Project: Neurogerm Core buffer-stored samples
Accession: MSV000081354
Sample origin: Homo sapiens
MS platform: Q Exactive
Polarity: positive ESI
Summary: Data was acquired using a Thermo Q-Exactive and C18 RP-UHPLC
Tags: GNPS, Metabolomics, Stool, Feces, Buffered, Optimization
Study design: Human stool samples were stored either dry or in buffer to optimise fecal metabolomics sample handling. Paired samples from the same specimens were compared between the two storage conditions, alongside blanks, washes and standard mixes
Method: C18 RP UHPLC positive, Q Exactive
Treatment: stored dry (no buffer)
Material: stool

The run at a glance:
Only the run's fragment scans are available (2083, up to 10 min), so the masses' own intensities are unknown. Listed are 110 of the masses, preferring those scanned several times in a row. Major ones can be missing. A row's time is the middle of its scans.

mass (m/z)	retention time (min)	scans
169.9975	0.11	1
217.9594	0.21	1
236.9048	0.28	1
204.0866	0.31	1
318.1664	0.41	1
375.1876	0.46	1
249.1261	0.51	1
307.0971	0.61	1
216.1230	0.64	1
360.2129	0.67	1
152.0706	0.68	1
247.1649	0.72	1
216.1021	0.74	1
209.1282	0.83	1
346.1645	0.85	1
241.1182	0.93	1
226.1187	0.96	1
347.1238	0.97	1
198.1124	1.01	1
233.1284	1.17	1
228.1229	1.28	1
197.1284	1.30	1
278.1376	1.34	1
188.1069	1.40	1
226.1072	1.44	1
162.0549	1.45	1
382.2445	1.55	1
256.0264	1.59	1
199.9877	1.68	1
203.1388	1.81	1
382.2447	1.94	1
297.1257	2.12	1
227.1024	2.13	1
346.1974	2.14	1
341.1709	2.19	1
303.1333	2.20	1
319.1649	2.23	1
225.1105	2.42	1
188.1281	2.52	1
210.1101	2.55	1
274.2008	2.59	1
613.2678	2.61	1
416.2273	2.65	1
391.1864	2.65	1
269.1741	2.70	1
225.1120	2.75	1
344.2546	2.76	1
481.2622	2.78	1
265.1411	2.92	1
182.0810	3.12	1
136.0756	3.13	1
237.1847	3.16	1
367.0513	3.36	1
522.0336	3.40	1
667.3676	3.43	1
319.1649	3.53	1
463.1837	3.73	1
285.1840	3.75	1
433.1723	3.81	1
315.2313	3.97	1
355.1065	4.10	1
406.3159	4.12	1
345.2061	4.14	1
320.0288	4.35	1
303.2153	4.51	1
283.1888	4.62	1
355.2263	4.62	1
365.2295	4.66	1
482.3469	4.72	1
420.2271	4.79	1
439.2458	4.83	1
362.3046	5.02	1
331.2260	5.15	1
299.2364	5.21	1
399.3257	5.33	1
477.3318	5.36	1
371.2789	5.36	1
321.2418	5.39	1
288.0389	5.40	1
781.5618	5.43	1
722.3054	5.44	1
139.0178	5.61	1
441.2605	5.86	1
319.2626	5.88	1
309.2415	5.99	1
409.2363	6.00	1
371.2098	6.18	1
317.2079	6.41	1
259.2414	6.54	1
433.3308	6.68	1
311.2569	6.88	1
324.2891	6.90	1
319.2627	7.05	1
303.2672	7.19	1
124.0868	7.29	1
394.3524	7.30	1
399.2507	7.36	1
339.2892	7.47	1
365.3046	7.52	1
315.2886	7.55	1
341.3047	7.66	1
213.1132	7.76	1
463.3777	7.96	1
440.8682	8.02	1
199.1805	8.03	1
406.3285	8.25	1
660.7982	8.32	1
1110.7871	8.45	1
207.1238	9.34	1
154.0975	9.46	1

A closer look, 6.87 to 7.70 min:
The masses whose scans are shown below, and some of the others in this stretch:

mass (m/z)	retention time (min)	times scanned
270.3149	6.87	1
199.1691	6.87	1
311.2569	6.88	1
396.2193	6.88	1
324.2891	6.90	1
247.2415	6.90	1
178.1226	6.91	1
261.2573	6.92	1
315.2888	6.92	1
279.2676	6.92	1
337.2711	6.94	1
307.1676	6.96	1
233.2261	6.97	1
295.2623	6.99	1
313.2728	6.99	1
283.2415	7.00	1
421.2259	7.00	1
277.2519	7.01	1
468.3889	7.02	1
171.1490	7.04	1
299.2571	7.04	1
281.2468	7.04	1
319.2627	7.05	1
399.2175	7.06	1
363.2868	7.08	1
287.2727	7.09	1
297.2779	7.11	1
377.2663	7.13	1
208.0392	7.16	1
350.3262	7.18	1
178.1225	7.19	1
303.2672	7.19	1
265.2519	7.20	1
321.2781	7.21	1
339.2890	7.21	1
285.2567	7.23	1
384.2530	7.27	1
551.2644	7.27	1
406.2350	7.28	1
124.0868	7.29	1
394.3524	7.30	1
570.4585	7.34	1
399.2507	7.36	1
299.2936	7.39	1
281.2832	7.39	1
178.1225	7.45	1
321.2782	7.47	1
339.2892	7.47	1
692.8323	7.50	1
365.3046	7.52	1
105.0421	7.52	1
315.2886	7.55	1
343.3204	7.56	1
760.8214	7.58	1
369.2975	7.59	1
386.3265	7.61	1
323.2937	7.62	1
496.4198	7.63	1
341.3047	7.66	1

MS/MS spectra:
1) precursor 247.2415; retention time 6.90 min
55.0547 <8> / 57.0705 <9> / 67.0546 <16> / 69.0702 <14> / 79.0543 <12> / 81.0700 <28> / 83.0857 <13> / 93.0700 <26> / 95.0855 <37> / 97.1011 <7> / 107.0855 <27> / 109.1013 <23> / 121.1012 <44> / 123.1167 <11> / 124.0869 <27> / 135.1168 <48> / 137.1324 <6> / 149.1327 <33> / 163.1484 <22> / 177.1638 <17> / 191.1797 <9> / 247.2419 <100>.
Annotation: Ion formula C18H31+; adduct and structure open.
Assigned peaks: 55.0547: C4H7+ | 57.0705: C4H9+ | 67.0546: C5H7+ | 69.0702: C5H9+ | 79.0543: C6H7+ | 81.0700: C6H9+ | 83.0857: C6H11+ | 93.0700: C7H9+ | 95.0855: C7H11+ | 97.1011: C7H13+ | 107.0855: C8H11+ | 109.1013: C8H13+ | 121.1012: C9H13+ | 123.1167: C9H15+ | 135.1168: C10H15+ | 137.1324: C10H17+ | 149.1327: C11H17+ (loss of C7H14) | 163.1484: C12H19+ (loss of C6H12) | 177.1638: C13H21+ (loss of C5H10) | 191.1797: C14H23+ (loss of C4H8) | 247.2419: C18H31+ (precursor)

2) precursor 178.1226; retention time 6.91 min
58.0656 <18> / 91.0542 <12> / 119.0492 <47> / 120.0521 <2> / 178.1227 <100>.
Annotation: Ion formula C11H16NO+; adduct and structure open. Class: Benzene and substituted derivatives.
Assigned peaks: 58.0656: C3H8N+ | 91.0542: C7H7+ (loss of C4H9NO) | 119.0492: C8H7O+ (loss of C3H9N) | 178.1227: C11H16NO+ (precursor)
Structure candidates for C11H16NO [M]+, most likely first: (3-formylphenyl)methyl-trimethylazanium, C[N+](C)(C)Cc1cccc(C=O)c1: 0.34 | (2-formylphenyl)methyl-trimethylazanium, C[N+](C)(C)Cc1ccccc1C=O: 0.27 | trimethyl(phenacyl)azanium, C[N+](C)(C)CC(=O)c1ccccc1: 0.16 | (4-formylphenyl)methyl-trimethylazanium, C[N+](C)(C)Cc1ccc(C=O)cc1: 0.04 | other: 0.19

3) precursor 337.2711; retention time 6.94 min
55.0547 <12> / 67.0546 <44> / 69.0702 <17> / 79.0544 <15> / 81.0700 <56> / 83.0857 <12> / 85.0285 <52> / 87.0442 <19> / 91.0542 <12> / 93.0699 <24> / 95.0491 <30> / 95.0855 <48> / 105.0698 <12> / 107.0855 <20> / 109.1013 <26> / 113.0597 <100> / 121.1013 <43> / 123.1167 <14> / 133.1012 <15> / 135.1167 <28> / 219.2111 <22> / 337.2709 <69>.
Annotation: Ion C19H38NaO3+, likely [M+Na]+ of C19H38O3; structure open. Another ion of the same compound would help confirm this.
Assigned peaks: 55.0547: C4H7+ | 67.0546: C5H7+ | 69.0702: C5H9+ | 79.0544: C6H7+ | 81.0700: C6H9+ | 83.0857: C6H11+ | 85.0285: C4H5O2+ | 87.0442: C4H7O2+ | 91.0542: C7H7+ | 93.0699: C7H9+ | 95.0491: C6H7O+ | 95.0855: C7H11+ | 105.0698: C8H9+ | 107.0855: C8H11+ | 109.1013: C8H13+ | 113.0597: C6H9O2+ | 121.1013: C9H13+ | 123.1167: C9H15+ | 133.1012: C10H13+ | 135.1167: C10H15+ | 219.2111: C16H27+ | 337.2709: C19H38NaO3+ (precursor)

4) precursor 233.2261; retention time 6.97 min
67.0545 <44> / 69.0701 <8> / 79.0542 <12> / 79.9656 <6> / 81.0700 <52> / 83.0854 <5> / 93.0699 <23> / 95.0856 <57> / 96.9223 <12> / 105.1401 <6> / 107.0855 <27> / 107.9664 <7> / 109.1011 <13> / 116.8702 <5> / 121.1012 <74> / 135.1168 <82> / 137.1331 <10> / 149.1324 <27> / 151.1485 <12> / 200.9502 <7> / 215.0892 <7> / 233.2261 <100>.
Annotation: Ion formula C17H29+; adduct and structure open.
Assigned peaks: 67.0545: C5H7+ | 69.0701: C5H9+ | 79.0542: C6H7+ | 81.0700: C6H9+ | 83.0854: C6H11+ | 93.0699: C7H9+ | 95.0856: C7H11+ | 107.0855: C8H11+ | 109.1011: C8H13+ | 121.1012: C9H13+ | 135.1168: C10H15+ (loss of C7H14) | 137.1331: C10H17+ (loss of C7H12) | 149.1324: C11H17+ (loss of C6H12) | 151.1485: C11H19+ (loss of C6H10) | 233.2261: C17H29+ (precursor)
Structure candidates for C17H30O [M+H-H2O]+, most likely first: heptadeca-7,9,12-trien-6-ol, CCCCC=CCC=CC=CC(O)CCCCC: 0.08 | C=CCCCCCC(O)C=CC=CCCCCC (in silico): 0.04 | other: 0.88

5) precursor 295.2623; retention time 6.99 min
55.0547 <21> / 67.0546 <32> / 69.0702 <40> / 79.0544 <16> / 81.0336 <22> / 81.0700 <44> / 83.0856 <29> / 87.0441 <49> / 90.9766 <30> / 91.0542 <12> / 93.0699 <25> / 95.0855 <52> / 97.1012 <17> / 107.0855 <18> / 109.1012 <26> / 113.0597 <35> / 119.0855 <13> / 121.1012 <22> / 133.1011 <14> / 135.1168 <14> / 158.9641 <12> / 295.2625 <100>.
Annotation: Ion formula C19H35O2+; adduct and structure open.
Assigned peaks: 55.0547: C4H7+ | 67.0546: C5H7+ | 69.0702: C5H9+ | 79.0544: C6H7+ | 81.0336: C5H5O+ | 81.0700: C6H9+ | 83.0856: C6H11+ | 87.0441: C4H7O2+ | 91.0542: C7H7+ | 93.0699: C7H9+ | 95.0855: C7H11+ | 97.1012: C7H13+ | 107.0855: C8H11+ | 109.1012: C8H13+ | 113.0597: C6H9O2+ | 119.0855: C9H11+ | 121.1012: C9H13+ | 133.1011: C10H13+ | 135.1168: C10H15+ | 295.2625: C19H35O2+ (precursor)

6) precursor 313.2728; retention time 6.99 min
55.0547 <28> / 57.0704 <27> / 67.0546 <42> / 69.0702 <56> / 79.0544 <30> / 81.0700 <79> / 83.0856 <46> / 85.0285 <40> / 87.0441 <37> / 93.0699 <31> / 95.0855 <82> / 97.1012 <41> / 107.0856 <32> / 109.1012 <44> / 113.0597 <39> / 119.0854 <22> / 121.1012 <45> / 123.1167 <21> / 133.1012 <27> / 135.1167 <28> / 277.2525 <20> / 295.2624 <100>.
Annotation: Level 3: related to FA 16:1, with +C3H6O (+58.0419 Da). Formula C19H36O3, [M+H]+. Treat the relationship as a lead only.
Assigned peaks: 55.0547: C4H7+ | 57.0704: C4H9+ | 67.0546: C5H7+ | 69.0702: C5H9+ | 79.0544: C6H7+ | 81.0700: C6H9+ | 83.0856: C6H11+ | 93.0699: C7H9+ | 95.0855: C7H11+ | 97.1012: C7H13+ | 107.0856: C8H11+ | 109.1012: C8H13+ | 121.1012: C9H13+ | 123.1167: C9H15+ | 135.1167: C10H15+ | 277.2525: C19H33O+ (loss of 2 H2O) | 295.2624: C19H35O2+ (loss of H2O)

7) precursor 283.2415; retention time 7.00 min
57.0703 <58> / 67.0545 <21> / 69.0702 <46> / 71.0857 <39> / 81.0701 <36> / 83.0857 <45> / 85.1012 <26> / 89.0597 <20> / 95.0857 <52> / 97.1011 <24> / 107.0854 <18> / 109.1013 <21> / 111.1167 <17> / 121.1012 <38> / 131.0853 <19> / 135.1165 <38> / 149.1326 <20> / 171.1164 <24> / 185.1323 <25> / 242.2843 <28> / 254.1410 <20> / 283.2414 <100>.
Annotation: Tentative composition C21H31+.
Assigned peaks: 57.0703: C4H9+ | 67.0545: C5H7+ | 69.0702: C5H9+ | 71.0857: C5H11+ | 81.0701: C6H9+ | 83.0857: C6H11+ | 85.1012: C6H13+ | 95.0857: C7H11+ | 97.1011: C7H13+ | 107.0854: C8H11+ | 109.1013: C8H13+ | 111.1167: C8H15+ | 121.1012: C9H13+ | 131.0853: C10H11+ | 135.1165: C10H15+ | 149.1326: C11H17+ | 171.1164: C13H15+ | 185.1323: C14H17+ (loss of C7H14) | 283.2414: C21H31+ (precursor)

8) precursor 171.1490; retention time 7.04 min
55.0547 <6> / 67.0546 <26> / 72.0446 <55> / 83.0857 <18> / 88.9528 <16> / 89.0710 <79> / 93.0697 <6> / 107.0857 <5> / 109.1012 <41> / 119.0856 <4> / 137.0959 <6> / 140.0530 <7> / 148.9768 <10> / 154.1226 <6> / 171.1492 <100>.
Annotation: Ion C9H19N2O+, likely [M+H]+ of C9H18N2O; structure open.
Assigned peaks: 55.0547: C4H7+ | 67.0546: C5H7+ | 72.0446: C3H6NO+ (loss of C6H13N) | 83.0857: C6H11+ (loss of C3H8N2O) | 89.0710: C3H9N2O+ (loss of C6H10) | 93.0697: C7H9+ | 107.0857: C8H11+ | 109.1012: C8H13+ (loss of CH6N2O) | 154.1226: C9H16NO+ (loss of NH3) | 171.1492: C9H19N2O+ (precursor)

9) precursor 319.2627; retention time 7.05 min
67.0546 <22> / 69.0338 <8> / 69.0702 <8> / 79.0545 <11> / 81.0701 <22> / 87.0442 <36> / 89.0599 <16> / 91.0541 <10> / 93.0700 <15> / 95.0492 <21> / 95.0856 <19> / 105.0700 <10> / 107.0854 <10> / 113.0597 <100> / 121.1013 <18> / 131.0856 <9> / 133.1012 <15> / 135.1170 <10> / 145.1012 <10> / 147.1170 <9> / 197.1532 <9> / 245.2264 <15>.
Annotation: Ion formula C21H35O2+; adduct and structure open.
Assigned peaks: 67.0546: C5H7+ | 69.0338: C4H5O+ | 69.0702: C5H9+ | 79.0545: C6H7+ | 81.0701: C6H9+ | 87.0442: C4H7O2+ | 91.0541: C7H7+ | 93.0700: C7H9+ | 95.0492: C6H7O+ | 95.0856: C7H11+ | 105.0700: C8H9+ | 107.0854: C8H11+ | 113.0597: C6H9O2+ | 121.1013: C9H13+ | 131.0856: C10H11+ | 133.1012: C10H13+ | 135.1170: C10H15+ | 145.1012: C11H13+ | 147.1170: C11H15+ | 197.1532: C12H21O2+ | 245.2264: C18H29+ (loss of C3H6O2)

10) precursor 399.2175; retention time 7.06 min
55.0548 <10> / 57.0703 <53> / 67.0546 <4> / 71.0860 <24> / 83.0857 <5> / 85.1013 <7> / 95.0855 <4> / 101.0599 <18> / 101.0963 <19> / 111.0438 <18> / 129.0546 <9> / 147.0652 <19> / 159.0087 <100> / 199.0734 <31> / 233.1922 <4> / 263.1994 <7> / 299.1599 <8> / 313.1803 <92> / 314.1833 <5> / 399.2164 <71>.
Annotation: Small ions: 129.0546 C6H9O3+, 101.0963 C6H13O+, 101.0599 C5H9O2+, 85.1013 C6H13+, 83.0857 C6H11+, 71.0860 C5H11+, 57.0703 C4H9+, 55.0548 C4H7+.

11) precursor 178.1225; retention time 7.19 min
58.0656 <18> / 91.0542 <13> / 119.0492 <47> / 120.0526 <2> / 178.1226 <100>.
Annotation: Ion formula C11H16NO+; adduct and structure open.
Assigned peaks: 58.0656: C3H8N+ | 91.0542: C7H7+ (loss of C4H9NO) | 119.0492: C8H7O+ (loss of C3H9N) | 178.1226: C11H16NO+ (precursor)
Structure candidates for C11H16NO [M]+, most likely first: (3-formylphenyl)methyl-trimethylazanium, C[N+](C)(C)Cc1cccc(C=O)c1: 0.34 | (2-formylphenyl)methyl-trimethylazanium, C[N+](C)(C)Cc1ccccc1C=O: 0.27 | trimethyl(phenacyl)azanium, C[N+](C)(C)CC(=O)c1ccccc1: 0.16 | (4-formylphenyl)methyl-trimethylazanium, C[N+](C)(C)Cc1ccc(C=O)cc1: 0.04 | other: 0.19

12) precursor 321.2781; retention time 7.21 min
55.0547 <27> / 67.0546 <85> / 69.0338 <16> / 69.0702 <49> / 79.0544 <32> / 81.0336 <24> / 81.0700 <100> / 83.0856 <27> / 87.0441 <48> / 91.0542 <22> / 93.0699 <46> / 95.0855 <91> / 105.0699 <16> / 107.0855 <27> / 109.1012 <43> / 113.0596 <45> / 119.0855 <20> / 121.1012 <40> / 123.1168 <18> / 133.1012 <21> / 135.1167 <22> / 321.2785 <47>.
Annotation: Ion formula C21H37O2+; adduct and structure open.
Assigned peaks: 55.0547: C4H7+ | 67.0546: C5H7+ | 69.0338: C4H5O+ | 69.0702: C5H9+ | 79.0544: C6H7+ | 81.0336: C5H5O+ | 81.0700: C6H9+ | 83.0856: C6H11+ | 87.0441: C4H7O2+ | 91.0542: C7H7+ | 93.0699: C7H9+ | 95.0855: C7H11+ | 105.0699: C8H9+ | 107.0855: C8H11+ | 109.1012: C8H13+ | 113.0596: C6H9O2+ | 119.0855: C9H11+ | 121.1012: C9H13+ | 123.1168: C9H15+ | 133.1012: C10H13+ | 135.1167: C10H15+ | 321.2785: C21H37O2+ (precursor)

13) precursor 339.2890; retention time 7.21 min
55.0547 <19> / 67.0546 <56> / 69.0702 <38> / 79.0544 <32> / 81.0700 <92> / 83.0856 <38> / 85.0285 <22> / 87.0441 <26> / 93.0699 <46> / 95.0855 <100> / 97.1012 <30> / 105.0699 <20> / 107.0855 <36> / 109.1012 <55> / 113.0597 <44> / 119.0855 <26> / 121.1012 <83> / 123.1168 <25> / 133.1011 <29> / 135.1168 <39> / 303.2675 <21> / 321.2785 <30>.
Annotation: Ion formula C21H39O3+; adduct and structure open.
Assigned peaks: 55.0547: C4H7+ | 67.0546: C5H7+ | 69.0702: C5H9+ | 79.0544: C6H7+ | 81.0700: C6H9+ | 83.0856: C6H11+ | 85.0285: C4H5O2+ | 87.0441: C4H7O2+ | 93.0699: C7H9+ | 95.0855: C7H11+ | 97.1012: C7H13+ | 105.0699: C8H9+ | 107.0855: C8H11+ | 109.1012: C8H13+ | 113.0597: C6H9O2+ | 119.0855: C9H11+ | 121.1012: C9H13+ | 123.1168: C9H15+ | 133.1011: C10H13+ | 135.1168: C10H15+ | 303.2675: C21H35O+ (loss of 2 H2O) | 321.2785: C21H37O2+ (loss of H2O)

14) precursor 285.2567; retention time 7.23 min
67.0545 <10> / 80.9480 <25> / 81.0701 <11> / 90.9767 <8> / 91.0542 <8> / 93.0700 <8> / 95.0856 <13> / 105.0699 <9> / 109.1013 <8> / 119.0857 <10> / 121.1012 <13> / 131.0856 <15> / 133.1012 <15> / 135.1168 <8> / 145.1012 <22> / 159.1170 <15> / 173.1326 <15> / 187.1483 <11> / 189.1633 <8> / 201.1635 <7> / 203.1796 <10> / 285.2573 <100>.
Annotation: Ion formula C21H33+; adduct and structure open.
Assigned peaks: 67.0545: C5H7+ | 81.0701: C6H9+ | 91.0542: C7H7+ | 93.0700: C7H9+ | 95.0856: C7H11+ | 105.0699: C8H9+ | 109.1013: C8H13+ | 119.0857: C9H11+ | 121.1012: C9H13+ | 131.0856: C10H11+ | 133.1012: C10H13+ | 135.1168: C10H15+ | 145.1012: C11H13+ | 159.1170: C12H15+ | 173.1326: C13H17+ | 187.1483: C14H19+ (loss of C7H14) | 189.1633: C14H21+ (loss of C7H12) | 201.1635: C15H21+ (loss of C6H12) | 203.1796: C15H23+ (loss of C6H10) | 285.2573: C21H33+ (precursor)

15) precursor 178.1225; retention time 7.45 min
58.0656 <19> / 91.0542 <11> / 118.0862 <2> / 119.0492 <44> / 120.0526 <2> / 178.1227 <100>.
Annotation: Ion formula C11H16NO+; adduct and structure open. Class: Benzene and substituted derivatives.
Assigned peaks: 58.0656: C3H8N+ | 91.0542: C7H7+ (loss of C4H9NO) | 119.0492: C8H7O+ (loss of C3H9N) | 178.1227: C11H16NO+ (precursor)
Structure candidates for C11H16NO [M]+, most likely first: (3-formylphenyl)methyl-trimethylazanium, C[N+](C)(C)Cc1cccc(C=O)c1: 0.34 | (2-formylphenyl)methyl-trimethylazanium, C[N+](C)(C)Cc1ccccc1C=O: 0.27 | trimethyl(phenacyl)azanium, C[N+](C)(C)CC(=O)c1ccccc1: 0.16 | (4-formylphenyl)methyl-trimethylazanium, C[N+](C)(C)Cc1ccc(C=O)cc1: 0.04 | other: 0.19

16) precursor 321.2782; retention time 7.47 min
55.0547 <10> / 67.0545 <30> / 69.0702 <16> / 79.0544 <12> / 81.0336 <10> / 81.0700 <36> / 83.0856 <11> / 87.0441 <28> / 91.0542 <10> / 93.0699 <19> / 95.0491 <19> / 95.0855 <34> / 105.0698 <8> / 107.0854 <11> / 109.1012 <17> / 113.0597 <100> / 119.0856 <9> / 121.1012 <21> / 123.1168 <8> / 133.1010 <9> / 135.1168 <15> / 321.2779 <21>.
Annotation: Ion formula C21H37O2+; adduct and structure open.
Assigned peaks: 55.0547: C4H7+ | 67.0545: C5H7+ | 69.0702: C5H9+ | 79.0544: C6H7+ | 81.0336: C5H5O+ | 81.0700: C6H9+ | 83.0856: C6H11+ | 87.0441: C4H7O2+ | 91.0542: C7H7+ | 93.0699: C7H9+ | 95.0491: C6H7O+ | 95.0855: C7H11+ | 105.0698: C8H9+ | 107.0854: C8H11+ | 109.1012: C8H13+ | 113.0597: C6H9O2+ | 119.0856: C9H11+ | 121.1012: C9H13+ | 123.1168: C9H15+ | 133.1010: C10H13+ | 135.1168: C10H15+ | 321.2779: C21H37O2+ (precursor)

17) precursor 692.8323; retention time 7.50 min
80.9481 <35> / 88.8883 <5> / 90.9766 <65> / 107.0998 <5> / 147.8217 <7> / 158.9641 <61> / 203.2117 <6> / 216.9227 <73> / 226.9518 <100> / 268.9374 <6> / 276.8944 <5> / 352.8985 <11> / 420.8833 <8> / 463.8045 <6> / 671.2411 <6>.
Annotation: Likely inorganic or metal-containing ion.

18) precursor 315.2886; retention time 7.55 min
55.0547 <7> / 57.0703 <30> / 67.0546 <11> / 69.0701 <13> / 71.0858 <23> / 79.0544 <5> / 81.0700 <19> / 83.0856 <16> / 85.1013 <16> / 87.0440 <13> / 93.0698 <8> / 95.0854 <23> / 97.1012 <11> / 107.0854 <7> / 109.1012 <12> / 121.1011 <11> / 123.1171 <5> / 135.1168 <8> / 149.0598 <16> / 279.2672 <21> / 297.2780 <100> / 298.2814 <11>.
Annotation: Level 3: related to MG 18:0, with -C2H4O (-44.0262 Da). So [M+H]+ of C19H38O3. The link is tentative.
Assigned peaks: 55.0547: C4H7+ | 57.0703: C4H9+ | 67.0546: C5H7+ | 69.0701: C5H9+ | 71.0858: C5H11+ | 81.0700: C6H9+ | 83.0856: C6H11+ | 85.1013: C6H13+ | 95.0854: C7H11+ | 97.1012: C7H13+ | 107.0854: C8H11+ | 109.1012: C8H13+ | 121.1011: C9H13+ | 123.1171: C9H15+ | 135.1168: C10H15+ | 297.2780: C19H37O2+ (loss of H2O)

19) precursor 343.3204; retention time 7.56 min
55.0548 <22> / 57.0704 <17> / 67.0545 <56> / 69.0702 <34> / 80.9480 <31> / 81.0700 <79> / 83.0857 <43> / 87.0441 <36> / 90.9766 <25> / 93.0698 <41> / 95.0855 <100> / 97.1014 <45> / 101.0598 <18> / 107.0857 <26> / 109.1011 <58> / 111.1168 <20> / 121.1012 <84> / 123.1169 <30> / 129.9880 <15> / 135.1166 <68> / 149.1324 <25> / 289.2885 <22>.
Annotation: Ion C21H43O3+, likely [M+H]+ of C21H42O3; structure open. Class: Fatty Acyls.
Assigned peaks: 55.0548: C4H7+ | 57.0704: C4H9+ | 67.0545: C5H7+ | 69.0702: C5H9+ | 81.0700: C6H9+ | 83.0857: C6H11+ | 87.0441: C4H7O2+ | 93.0698: C7H9+ | 95.0855: C7H11+ | 97.1014: C7H13+ | 101.0598: C5H9O2+ | 107.0857: C8H11+ | 109.1011: C8H13+ | 111.1168: C8H15+ | 121.1012: C9H13+ | 123.1169: C9H15+ | 135.1166: C10H15+ | 149.1324: C11H17+ | 289.2885: C21H37+ (loss of 3 H2O)

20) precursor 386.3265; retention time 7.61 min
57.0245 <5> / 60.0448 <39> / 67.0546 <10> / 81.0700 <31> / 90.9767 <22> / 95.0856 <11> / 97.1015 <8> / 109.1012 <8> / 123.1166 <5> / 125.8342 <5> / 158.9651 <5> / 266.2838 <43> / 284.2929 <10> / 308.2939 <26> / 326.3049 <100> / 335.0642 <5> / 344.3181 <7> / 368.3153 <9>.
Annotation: Ion formula C22H44NO4+; adduct and structure open.
Assigned peaks: 60.0448: C2H6NO+ | 67.0546: C5H7+ | 81.0700: C6H9+ | 95.0856: C7H11+ | 97.1015: C7H13+ | 109.1012: C8H13+ | 123.1166: C9H15+ | 266.2838: C18H36N+ | 308.2939: C20H38NO+ (loss of C2H6O3) | 326.3049: C20H40NO2+ (loss of C2H4O2) | 368.3153: C22H42NO3+ (loss of H2O)

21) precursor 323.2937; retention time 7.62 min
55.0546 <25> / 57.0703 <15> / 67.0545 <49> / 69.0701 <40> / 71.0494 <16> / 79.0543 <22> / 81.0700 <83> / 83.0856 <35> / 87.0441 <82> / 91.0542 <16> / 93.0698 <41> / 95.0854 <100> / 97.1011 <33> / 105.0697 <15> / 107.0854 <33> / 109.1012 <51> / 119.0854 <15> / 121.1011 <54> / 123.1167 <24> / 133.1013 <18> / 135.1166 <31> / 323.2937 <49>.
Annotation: Ion formula C21H39O2+; adduct and structure open. Class: Fatty Acyls.
Assigned peaks: 55.0546: C4H7+ | 57.0703: C4H9+ | 67.0545: C5H7+ | 69.0701: C5H9+ | 71.0494: C4H7O+ | 79.0543: C6H7+ | 81.0700: C6H9+ | 83.0856: C6H11+ | 87.0441: C4H7O2+ | 91.0542: C7H7+ | 93.0698: C7H9+ | 95.0854: C7H11+ | 97.1011: C7H13+ | 105.0697: C8H9+ | 107.0854: C8H11+ | 109.1012: C8H13+ | 119.0854: C9H11+ | 121.1011: C9H13+ | 123.1167: C9H15+ | 133.1013: C10H13+ | 135.1166: C10H15+ | 323.2937: C21H39O2+ (precursor)

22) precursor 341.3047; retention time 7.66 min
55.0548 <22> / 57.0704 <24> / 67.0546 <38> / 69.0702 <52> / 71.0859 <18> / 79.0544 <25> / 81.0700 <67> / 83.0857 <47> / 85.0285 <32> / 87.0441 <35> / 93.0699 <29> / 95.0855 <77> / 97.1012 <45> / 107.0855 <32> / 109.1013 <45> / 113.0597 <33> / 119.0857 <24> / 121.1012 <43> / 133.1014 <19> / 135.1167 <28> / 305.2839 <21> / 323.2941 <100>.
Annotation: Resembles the [M+H]+ spectrum of FA 22:1 (m/z 339.3258); the precursor differs by +O -CH2. That gives C21H40O3 ([M+H]+). The formula is firmer than the structure.
Assigned peaks: 55.0548: C4H7+ | 57.0704: C4H9+ | 67.0546: C5H7+ | 69.0702: C5H9+ | 71.0859: C5H11+ | 79.0544: C6H7+ | 81.0700: C6H9+ | 83.0857: C6H11+ | 85.0285: C4H5O2+ | 87.0441: C4H7O2+ | 93.0699: C7H9+ | 95.0855: C7H11+ | 97.1012: C7H13+ | 107.0855: C8H11+ | 109.1013: C8H13+ | 113.0597: C6H9O2+ | 121.1012: C9H13+ | 135.1167: C10H15+ | 305.2839: C21H37O+ (loss of 2 H2O) | 323.2941: C21H39O2+ (loss of H2O)

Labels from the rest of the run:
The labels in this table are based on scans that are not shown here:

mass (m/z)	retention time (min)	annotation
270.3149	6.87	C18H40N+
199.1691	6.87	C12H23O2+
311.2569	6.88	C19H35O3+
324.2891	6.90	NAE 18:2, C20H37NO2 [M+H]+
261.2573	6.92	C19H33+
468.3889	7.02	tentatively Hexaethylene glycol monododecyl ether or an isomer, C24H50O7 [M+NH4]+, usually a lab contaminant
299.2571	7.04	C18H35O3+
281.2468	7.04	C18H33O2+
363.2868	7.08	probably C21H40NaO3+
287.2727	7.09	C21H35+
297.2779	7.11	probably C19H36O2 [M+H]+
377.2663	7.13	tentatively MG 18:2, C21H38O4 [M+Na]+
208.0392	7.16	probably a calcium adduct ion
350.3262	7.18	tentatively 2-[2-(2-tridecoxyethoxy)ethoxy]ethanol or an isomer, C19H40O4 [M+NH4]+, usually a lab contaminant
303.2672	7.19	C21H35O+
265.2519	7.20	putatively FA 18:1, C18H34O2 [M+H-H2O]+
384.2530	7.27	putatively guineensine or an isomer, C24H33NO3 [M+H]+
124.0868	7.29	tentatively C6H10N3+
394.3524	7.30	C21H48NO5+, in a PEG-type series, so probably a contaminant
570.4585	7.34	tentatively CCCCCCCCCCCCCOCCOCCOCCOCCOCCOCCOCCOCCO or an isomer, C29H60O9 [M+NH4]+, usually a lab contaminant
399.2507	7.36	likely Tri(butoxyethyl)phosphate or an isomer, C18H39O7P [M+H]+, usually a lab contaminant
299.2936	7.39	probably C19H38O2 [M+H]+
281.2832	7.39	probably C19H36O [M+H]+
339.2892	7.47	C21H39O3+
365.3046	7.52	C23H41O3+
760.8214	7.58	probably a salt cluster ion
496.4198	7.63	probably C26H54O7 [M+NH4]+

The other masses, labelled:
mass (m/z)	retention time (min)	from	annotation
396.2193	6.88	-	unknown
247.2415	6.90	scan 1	C18H31+
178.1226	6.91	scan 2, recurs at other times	C11H16NO+ (perhaps background, or a peak's tail)
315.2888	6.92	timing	probably [M+H]+ of the molecule that gives 337.2711 (C19H38O3)
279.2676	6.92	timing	probably [M+H-2H2O]+ of the molecule that gives 337.2711 (C19H38O3)
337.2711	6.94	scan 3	probably C19H38O3 [M+Na]+
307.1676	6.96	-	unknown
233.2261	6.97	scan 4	C17H29+
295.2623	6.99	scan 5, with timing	probably [M+H-H2O]+ of the molecule that gives 313.2728 (C19H36O3)
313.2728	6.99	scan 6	probably C19H36O3 [M+H]+
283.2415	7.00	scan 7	tentatively C21H31+
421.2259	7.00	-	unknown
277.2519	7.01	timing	probably [M+H-2H2O]+ of the molecule that gives 313.2728 (C19H36O3)
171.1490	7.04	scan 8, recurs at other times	probably C9H18N2O [M+H]+ (perhaps background, or a peak's tail)
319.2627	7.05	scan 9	C21H35O2+
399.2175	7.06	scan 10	unknown
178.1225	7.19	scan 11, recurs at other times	C11H16NO+ (perhaps background, or a peak's tail)
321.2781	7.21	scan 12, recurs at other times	C21H37O2+ (perhaps background, or a peak's tail)
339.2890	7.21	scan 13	C21H39O3+
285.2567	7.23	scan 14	C21H33+
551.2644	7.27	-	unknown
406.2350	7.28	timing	probably [M+Na]+ of the molecule that gives 384.2530 (putatively guineensine or an isomer)
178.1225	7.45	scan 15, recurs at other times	C11H16NO+ (perhaps background, or a peak's tail)
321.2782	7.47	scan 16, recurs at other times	C21H37O2+ (perhaps background, or a peak's tail)
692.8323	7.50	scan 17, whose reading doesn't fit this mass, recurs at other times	unknown (perhaps background, or a peak's tail)
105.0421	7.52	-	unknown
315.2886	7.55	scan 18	probably C19H38O3 [M+H]+
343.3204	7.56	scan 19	probably C21H42O3 [M+H]+
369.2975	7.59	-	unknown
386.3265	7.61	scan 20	C22H44NO4+
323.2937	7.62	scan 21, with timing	probably [M+H-H2O]+ of the molecule that gives 341.3047 (C21H40O3)
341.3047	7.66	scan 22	probably C21H40O3 [M+H]+

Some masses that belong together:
- At 6.94 min, 3 masses probably come from one molecule, C19H38O3: 337.2711 [M+Na]+, 315.2888 [M+H]+ and 279.2676 [M+H-2H2O]+.
- At 6.99 min, 3 masses probably come from one molecule, C19H36O3: 313.2728 [M+H]+, 295.2623 [M+H-H2O]+ and 277.2519 [M+H-2H2O]+.
- At 7.27 min, 2 masses probably come from one molecule, putatively guineensine or an isomer (C24H33NO3): 384.2530 [M+H]+ and 406.2350 [M+Na]+.
- At 7.66 min, 2 masses probably come from one molecule, C21H40O3: 341.3047 [M+H]+ and 323.2937 [M+H-H2O]+.